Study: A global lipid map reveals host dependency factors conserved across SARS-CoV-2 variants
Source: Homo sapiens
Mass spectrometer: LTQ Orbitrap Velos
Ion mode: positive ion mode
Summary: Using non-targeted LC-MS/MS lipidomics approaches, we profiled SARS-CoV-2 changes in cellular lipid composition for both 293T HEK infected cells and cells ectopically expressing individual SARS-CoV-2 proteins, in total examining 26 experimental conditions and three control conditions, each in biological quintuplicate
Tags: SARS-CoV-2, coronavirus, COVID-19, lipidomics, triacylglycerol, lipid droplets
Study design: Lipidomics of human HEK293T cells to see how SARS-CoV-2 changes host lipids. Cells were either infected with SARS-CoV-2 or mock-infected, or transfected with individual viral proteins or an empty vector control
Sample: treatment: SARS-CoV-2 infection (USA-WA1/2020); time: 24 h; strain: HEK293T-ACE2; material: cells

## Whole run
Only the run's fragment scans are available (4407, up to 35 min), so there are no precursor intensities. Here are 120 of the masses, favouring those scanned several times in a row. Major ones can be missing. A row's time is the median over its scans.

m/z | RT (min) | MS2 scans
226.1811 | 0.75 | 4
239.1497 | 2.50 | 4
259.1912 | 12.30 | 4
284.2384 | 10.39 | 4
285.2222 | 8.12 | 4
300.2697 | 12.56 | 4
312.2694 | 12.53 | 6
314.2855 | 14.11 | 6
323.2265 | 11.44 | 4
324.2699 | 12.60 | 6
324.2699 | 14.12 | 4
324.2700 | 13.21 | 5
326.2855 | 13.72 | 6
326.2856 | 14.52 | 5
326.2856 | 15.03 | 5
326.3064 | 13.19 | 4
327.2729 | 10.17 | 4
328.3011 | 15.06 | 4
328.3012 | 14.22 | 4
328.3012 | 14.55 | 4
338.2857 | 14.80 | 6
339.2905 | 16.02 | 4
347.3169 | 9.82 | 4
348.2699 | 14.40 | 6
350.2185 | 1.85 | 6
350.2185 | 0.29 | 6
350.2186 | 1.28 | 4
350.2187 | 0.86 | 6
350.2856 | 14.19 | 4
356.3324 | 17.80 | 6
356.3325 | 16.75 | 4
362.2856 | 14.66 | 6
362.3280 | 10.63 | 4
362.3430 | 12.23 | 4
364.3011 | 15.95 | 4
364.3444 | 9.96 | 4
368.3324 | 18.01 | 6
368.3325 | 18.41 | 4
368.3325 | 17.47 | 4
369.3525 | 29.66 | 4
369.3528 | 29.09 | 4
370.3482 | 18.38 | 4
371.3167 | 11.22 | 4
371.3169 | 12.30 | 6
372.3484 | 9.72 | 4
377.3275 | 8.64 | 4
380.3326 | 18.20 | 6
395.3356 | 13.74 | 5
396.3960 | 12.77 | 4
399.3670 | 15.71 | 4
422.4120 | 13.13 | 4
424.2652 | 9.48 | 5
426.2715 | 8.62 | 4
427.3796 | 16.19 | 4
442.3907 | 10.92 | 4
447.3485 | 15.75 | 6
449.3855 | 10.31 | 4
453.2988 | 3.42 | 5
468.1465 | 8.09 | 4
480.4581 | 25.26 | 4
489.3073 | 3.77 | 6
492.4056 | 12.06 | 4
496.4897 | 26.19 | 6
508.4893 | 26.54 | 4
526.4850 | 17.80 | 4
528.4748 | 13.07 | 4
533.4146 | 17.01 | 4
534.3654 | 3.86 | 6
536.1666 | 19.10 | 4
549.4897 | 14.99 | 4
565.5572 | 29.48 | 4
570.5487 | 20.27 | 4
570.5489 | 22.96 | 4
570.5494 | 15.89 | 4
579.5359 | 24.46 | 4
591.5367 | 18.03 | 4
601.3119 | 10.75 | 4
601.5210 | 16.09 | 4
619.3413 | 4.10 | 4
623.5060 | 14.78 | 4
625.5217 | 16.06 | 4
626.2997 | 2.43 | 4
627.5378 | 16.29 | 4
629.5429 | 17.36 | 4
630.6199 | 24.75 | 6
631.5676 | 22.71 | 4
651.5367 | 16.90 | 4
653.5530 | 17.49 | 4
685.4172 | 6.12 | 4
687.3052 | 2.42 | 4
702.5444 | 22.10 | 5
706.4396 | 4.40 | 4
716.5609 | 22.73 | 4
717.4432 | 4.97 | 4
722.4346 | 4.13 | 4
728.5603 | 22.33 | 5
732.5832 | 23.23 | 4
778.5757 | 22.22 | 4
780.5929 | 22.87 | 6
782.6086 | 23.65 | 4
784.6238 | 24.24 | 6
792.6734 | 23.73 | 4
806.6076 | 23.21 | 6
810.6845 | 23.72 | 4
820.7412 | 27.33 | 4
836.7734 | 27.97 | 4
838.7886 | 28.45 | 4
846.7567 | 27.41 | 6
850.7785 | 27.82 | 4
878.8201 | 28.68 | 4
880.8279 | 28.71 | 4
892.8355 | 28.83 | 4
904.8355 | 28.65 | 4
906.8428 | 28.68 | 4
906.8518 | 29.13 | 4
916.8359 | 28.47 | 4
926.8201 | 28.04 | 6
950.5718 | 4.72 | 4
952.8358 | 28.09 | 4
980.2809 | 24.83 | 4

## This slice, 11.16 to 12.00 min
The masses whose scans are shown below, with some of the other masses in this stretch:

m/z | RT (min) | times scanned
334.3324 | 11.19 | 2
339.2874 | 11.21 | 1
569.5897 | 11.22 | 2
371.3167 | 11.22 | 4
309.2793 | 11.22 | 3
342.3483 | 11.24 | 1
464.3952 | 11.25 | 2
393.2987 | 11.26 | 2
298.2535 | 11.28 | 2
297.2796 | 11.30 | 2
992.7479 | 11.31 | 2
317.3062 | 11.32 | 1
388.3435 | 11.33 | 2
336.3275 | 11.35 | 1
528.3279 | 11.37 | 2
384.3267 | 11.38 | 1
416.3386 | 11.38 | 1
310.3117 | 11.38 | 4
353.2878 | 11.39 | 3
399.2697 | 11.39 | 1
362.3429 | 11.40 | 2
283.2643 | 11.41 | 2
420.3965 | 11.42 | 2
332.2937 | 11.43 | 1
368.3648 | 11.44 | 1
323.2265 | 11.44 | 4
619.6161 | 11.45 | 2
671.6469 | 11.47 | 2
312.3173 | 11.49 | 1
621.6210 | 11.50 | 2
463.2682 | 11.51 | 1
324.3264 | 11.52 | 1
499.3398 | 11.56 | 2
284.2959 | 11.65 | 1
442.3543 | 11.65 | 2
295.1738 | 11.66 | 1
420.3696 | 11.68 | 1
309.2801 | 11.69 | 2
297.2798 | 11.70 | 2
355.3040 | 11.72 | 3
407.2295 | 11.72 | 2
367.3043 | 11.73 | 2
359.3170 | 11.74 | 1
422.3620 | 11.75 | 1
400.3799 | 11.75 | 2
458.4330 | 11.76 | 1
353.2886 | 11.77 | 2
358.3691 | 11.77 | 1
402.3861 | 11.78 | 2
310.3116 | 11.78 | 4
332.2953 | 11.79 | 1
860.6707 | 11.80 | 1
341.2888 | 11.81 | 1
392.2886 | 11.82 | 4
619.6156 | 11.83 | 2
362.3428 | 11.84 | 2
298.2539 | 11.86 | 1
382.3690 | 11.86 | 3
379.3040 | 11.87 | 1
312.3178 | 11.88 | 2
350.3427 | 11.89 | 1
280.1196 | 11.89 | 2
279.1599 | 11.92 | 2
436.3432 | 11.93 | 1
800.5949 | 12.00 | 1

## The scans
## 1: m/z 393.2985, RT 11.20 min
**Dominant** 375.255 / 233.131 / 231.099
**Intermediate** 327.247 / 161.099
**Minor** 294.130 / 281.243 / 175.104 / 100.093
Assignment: Composition C22H42NaO4+; not identified further. Another ion of the same compound would help confirm this. Much of the strong signal is not assigned to this ion.

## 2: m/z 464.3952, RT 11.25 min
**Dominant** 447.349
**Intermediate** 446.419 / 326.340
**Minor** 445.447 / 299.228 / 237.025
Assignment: Tentative composition C25H54NO6+. A better scan would help confirm this. Much of the strong signal is not assigned to this ion.

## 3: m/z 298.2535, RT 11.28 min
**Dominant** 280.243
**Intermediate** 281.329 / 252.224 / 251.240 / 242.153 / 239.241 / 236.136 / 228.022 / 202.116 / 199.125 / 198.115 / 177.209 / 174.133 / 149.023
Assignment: Tentative composition C21H32N+. A better scan would help confirm this.

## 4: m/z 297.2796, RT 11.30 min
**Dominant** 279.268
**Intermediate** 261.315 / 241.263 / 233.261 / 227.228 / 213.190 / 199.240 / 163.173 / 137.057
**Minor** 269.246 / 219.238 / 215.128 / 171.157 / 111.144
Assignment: Tentative composition C19H37O2+.

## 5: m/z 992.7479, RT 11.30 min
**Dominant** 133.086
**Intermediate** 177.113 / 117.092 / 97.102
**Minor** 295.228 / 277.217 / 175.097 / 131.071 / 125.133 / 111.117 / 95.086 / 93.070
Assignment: C50H106NO17+; most likely C50H102O17 as [M+NH4]+. No structure assigned.
Assigned peaks: 277.217 C18H29O2+; 177.113 C8H17O4+; 175.097 C8H15O4+; 133.086 C6H13O3+; 131.071 C6H11O3+; 117.092 C6H13O2+; 111.117 C8H15+; 97.102 C7H13+; 95.086 C7H11+
Ranked candidates for C50H102O17 [M+NH4]+: CCCCCCCCCCCCCCCCCCOCCOCCOCCOCCOCCOCCOCCOCCOCCOCCOCCOCCOCCOCCOCCOCCO, p=0.50; CC(C)CCCCCCCCCCCCCCCOCCOCCOCCOCCOCCOCCOCCOCCOCCOCCOCCOCCOCCOCCOCCOCCO, p=0.05; something else, p=0.45

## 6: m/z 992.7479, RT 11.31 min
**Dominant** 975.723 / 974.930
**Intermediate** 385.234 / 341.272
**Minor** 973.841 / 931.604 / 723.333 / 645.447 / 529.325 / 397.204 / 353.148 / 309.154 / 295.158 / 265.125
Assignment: C50H106NO17+; most likely C50H102O17 as [M+NH4]+. No structure assigned. A better scan would help confirm this.
Assigned peaks: 975.723 C50H103O17+ (NH3 lost)
Ranked candidates for C50H102O17 [M+NH4]+: CCCCCCCCCCCCCCCCCCOCCOCCOCCOCCOCCOCCOCCOCCOCCOCCOCCOCCOCCOCCOCCOCCO, p=0.40; CC(C)CCCCCCCCCCCCCCCOCCOCCOCCOCCOCCOCCOCCOCCOCCOCCOCCOCCOCCOCCOCCOCCO, p=0.04; something else, p=0.56

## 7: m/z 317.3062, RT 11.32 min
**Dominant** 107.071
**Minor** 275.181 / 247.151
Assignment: Tentative composition C19H41O3+.
Assigned peaks: 107.071 C4H11O3+

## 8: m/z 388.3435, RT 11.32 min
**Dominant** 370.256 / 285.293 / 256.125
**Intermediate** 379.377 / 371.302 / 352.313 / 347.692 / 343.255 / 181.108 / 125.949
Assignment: Tentative composition C22H46NO4+. A better scan would help confirm this.

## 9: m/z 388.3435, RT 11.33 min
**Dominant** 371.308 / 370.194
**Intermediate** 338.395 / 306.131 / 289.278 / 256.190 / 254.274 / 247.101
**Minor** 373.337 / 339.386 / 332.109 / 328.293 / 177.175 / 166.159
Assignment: Tentative composition C22H46NO4+. Much of the strong signal is not assigned to this ion.

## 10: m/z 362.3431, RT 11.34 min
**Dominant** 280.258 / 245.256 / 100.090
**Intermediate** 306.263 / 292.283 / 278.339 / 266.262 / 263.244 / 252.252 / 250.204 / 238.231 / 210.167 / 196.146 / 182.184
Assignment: Tentative composition C24H44NO+. A better scan would help confirm this. Much of the strong signal is not assigned to this ion.

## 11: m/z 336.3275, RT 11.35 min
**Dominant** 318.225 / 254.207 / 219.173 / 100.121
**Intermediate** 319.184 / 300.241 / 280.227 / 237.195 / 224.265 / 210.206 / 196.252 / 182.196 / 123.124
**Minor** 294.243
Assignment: Tentative composition C22H42NO+. A better scan would help confirm this. Much of the strong signal is not assigned to this ion.

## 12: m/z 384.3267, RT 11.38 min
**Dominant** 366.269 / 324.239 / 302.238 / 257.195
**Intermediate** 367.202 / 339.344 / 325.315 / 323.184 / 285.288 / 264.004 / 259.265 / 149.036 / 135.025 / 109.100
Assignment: Tentative composition C24H43NNaO+. Another ion of the same compound would help confirm this. Much of the strong signal is not assigned to this ion.

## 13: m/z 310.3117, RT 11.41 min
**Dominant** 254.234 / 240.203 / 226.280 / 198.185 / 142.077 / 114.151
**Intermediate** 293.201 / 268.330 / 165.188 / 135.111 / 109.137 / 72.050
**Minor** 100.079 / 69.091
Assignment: Composition C20H40NO+; not identified further. A better scan would help confirm this. Much of the strong signal is not assigned to this ion.

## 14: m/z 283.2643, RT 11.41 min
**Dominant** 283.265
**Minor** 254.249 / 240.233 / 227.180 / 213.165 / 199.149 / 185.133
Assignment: Tentative composition C18H35O2+. A better scan would help confirm this.

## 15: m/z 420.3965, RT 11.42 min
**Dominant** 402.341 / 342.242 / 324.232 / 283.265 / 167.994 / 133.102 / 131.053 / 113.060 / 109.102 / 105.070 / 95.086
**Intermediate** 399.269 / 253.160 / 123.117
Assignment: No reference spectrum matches. No confident formula. Low-mass fragments fit 133.102 C10H13+, 123.117 C9H15+, 109.102 C8H13+, 105.070 C8H9+, 95.086 C7H11+.

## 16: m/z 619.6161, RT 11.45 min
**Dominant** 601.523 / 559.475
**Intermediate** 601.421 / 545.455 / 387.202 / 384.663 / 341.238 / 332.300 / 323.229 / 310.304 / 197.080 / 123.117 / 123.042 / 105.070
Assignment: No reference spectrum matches. No confident formula. Low-mass fragments fit 123.117 C9H15+, 105.070 C8H9+.

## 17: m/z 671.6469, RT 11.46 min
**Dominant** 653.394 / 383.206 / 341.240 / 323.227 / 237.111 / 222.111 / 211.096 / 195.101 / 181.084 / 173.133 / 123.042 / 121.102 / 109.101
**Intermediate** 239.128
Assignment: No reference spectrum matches. No confident formula. Low-mass fragments fit 173.133 C13H17+, 121.102 C9H13+, 109.101 C8H13+.

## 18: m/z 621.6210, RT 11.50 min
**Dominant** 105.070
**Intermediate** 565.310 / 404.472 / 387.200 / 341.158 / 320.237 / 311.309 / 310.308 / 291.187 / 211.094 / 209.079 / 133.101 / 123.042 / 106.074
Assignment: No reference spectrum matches. No confident formula. Low-mass fragments fit 133.101 C10H13+, 105.070 C8H9+.

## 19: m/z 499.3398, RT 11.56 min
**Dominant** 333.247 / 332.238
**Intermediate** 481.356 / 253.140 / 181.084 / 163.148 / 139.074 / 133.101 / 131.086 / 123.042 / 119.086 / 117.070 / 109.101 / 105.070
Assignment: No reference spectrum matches. No confident formula. Low-mass fragments fit 133.101 C10H13+, 131.086 C10H11+, 119.086 C9H11+, 117.070 C9H9+, 109.101 C8H13+, 105.070 C8H9+.

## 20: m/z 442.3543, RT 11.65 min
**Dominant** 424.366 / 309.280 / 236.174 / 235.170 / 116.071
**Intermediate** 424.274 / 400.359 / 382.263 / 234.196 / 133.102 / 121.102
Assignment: Tentative composition C25H48NO5+. A better scan would help confirm this.
Assigned peaks: 309.280 C20H37O2+; 235.170 C15H23O2+; 133.102 C10H13+; 121.102 C9H13+; 116.071 C5H10NO2+

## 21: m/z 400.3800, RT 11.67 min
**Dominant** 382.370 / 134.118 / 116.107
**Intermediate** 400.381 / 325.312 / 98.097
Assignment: C24H50NO3+; most likely C24H49NO3 as [M+H]+. No structure assigned.
Assigned peaks: 400.381 C24H50NO3+ precursor; 382.370 C24H48NO2+ (H2O lost); 325.312 C21H41O2+ (C3H9NO lost); 134.118 C6H16NO2+; 116.107 C6H14NO+; 98.097 C6H12N+
Ranked candidates for C24H49NO3 [M+H]+: N,N-bis(2-hydroxypropyl)octadecanamide, CCCCCCCCCCCCCCCCCC(=O)N(CC(C)O)CC(C)O, p=0.23; something else, p=0.77

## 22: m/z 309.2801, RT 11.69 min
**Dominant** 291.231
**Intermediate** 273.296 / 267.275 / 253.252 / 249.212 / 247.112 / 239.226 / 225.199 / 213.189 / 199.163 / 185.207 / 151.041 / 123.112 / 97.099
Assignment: Tentative composition C20H37O2+. Much of the strong signal is not assigned to this ion.

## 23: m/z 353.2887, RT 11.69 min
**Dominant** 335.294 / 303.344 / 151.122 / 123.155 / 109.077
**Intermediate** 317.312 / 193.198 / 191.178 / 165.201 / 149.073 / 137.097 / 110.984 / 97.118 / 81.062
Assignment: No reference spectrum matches. No confident formula. Precursor loses HCl to 317.312. Low-mass fragments fit 137.097 C9H13O+, 109.077 C6H9N2+.

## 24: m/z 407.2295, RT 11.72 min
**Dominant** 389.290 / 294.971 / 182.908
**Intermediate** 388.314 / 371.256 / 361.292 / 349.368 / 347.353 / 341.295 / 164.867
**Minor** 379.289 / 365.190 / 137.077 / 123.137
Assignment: Tentative composition C20H39O4S2+. A better scan would help confirm this. Much of the strong signal is not assigned to this ion.

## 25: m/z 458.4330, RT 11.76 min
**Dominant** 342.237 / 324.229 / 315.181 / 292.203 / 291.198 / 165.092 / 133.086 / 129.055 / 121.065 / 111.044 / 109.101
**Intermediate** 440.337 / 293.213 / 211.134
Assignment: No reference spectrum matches. No confident formula. Low-mass fragments fit 165.092 C10H13O2+, 133.086 C6H13O3+, 129.055 C6H9O3+, 121.065 C8H9O+, 109.101 C8H13+. Commonly read as 133.086 (polyethylene glycol unit), though other structures fit.

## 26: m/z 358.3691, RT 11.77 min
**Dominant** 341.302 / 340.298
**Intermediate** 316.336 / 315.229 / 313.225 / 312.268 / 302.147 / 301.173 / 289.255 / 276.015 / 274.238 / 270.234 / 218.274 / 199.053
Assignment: Tentative composition C22H48NO2+. Much of the strong signal is not assigned to this ion.

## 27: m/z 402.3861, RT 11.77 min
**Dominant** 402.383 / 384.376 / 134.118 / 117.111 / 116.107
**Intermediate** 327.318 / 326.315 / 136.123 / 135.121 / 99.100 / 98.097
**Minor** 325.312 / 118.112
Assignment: C24H50NO3+; most likely C24H49NO3 as [M+H]+. No structure assigned. What was isolated is the M+2 isotope of that ion.

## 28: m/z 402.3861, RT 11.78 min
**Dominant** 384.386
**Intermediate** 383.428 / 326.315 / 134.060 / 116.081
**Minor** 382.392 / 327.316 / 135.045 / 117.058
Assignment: Tentative composition C24H50NO3+. What was isolated is the M+2 isotope of that ion.

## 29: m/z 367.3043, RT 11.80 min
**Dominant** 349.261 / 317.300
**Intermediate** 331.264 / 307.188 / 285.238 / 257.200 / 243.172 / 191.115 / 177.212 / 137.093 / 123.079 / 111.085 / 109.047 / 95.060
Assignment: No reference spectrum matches. No confident formula. Low-mass fragments fit 95.060 C5H7N2+.

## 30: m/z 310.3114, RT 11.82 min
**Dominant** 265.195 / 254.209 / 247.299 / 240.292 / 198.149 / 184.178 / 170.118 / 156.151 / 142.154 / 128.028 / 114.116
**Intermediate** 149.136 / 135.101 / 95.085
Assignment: Tentative composition C20H40NO+. A better scan would help confirm this. Much of the strong signal is not assigned to this ion.

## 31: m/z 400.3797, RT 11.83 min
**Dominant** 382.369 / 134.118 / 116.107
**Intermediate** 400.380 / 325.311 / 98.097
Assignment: C24H50NO3+; most likely C24H49NO3 as [M+H]+. No structure assigned.
Assigned peaks: 400.380 C24H50NO3+ precursor; 382.369 C24H48NO2+ (H2O lost); 325.311 C21H41O2+ (C3H9NO lost); 134.118 C6H16NO2+; 116.107 C6H14NO+; 98.097 C6H12N+
Ranked candidates for C24H49NO3 [M+H]+: N,N-bis(2-hydroxypropyl)octadecanamide, CCCCCCCCCCCCCCCCCC(=O)N(CC(C)O)CC(C)O, p=0.23; something else, p=0.77

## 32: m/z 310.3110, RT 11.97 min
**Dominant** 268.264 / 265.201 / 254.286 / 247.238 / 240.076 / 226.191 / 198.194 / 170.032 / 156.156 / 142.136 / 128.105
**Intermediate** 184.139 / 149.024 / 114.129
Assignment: Tentative composition C20H40NO+. A better scan would help confirm this. Much of the strong signal is not assigned to this ion.

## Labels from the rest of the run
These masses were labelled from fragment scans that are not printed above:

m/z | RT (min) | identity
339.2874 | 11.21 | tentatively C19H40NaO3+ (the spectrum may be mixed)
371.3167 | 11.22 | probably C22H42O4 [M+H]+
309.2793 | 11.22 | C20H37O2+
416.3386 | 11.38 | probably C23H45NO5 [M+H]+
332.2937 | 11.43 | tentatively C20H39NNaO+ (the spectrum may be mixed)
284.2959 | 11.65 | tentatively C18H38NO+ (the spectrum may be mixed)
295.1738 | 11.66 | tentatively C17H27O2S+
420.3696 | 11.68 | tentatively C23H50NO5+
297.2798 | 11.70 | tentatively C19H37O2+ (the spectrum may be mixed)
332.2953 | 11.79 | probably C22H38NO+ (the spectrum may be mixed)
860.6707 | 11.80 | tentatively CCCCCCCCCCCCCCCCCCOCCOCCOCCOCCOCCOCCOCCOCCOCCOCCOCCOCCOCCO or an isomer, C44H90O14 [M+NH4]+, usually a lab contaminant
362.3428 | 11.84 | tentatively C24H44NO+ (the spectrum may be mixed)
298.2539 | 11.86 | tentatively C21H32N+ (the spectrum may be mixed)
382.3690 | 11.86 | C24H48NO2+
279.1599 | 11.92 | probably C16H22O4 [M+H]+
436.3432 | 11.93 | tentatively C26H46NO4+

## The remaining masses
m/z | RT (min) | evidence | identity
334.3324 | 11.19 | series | probably an ethoxylated polymer, one of a series 44.026 Da apart in neutral mass
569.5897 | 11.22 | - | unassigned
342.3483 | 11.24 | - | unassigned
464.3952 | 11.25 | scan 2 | tentatively C25H54NO6+ (the spectrum may be mixed)
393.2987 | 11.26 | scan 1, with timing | probably [M+Na]+ of the molecule that gives 371.3167 (C22H42O4)
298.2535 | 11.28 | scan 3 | tentatively C21H32N+
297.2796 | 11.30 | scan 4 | tentatively C19H37O2+
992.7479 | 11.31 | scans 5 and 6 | probably C50H102O17 [M+NH4]+
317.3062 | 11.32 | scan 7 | tentatively C19H41O3+, in a PEG-type series, so probably a contaminant
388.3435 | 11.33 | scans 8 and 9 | tentatively C22H46NO4+
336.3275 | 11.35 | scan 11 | tentatively C22H42NO+ (the spectrum may be mixed)
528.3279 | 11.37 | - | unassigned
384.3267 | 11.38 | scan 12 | tentatively C24H43NNaO+ (the spectrum may be mixed)
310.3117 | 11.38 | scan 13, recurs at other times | probably C20H40NO+ (the spectrum may be mixed) (perhaps background, or a peak's tail)
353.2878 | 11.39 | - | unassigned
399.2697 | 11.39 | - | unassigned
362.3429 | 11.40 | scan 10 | tentatively C24H44NO+ (the spectrum may be mixed)
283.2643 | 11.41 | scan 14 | tentatively C18H35O2+
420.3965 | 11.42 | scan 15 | unassigned
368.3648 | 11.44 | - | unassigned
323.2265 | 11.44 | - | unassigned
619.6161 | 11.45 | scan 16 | unassigned
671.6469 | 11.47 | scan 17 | unassigned
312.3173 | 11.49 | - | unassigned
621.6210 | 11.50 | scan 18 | unassigned
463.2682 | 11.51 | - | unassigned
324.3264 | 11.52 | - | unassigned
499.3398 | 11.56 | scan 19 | unassigned
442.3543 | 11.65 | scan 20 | tentatively C25H48NO5+
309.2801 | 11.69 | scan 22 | tentatively C20H37O2+ (the spectrum may be mixed)
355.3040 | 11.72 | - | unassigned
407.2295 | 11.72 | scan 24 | tentatively C20H39O4S2+ (the spectrum may be mixed)
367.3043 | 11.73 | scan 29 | unassigned
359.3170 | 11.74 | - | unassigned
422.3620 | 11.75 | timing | probably [M+Na]+ of the molecule that gives 400.3799 (C24H49NO3)
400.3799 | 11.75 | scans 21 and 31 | probably C24H49NO3 [M+H]+
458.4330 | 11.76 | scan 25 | unassigned
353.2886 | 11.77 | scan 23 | unassigned
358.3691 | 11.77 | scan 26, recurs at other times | tentatively C22H48NO2+ (the spectrum may be mixed) (perhaps background, or a peak's tail)
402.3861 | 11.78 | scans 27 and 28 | perhaps an isotope peak of C24H50NO3+
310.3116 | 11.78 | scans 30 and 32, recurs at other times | tentatively C20H40NO+ (the spectrum may be mixed) (perhaps background, or a peak's tail)
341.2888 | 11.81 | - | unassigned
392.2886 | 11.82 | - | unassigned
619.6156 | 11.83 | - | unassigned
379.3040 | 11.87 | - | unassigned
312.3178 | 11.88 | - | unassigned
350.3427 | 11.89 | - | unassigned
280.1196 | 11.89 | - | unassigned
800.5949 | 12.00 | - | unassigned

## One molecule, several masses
- At 11.22 min, 2 masses probably come from one molecule, C22H42O4: 371.3167 [M+H]+ and 393.2987 [M+Na]+.
- At 11.75 min, 2 masses probably come from one molecule, C24H49NO3: 400.3799 [M+H]+ and 422.3620 [M+Na]+.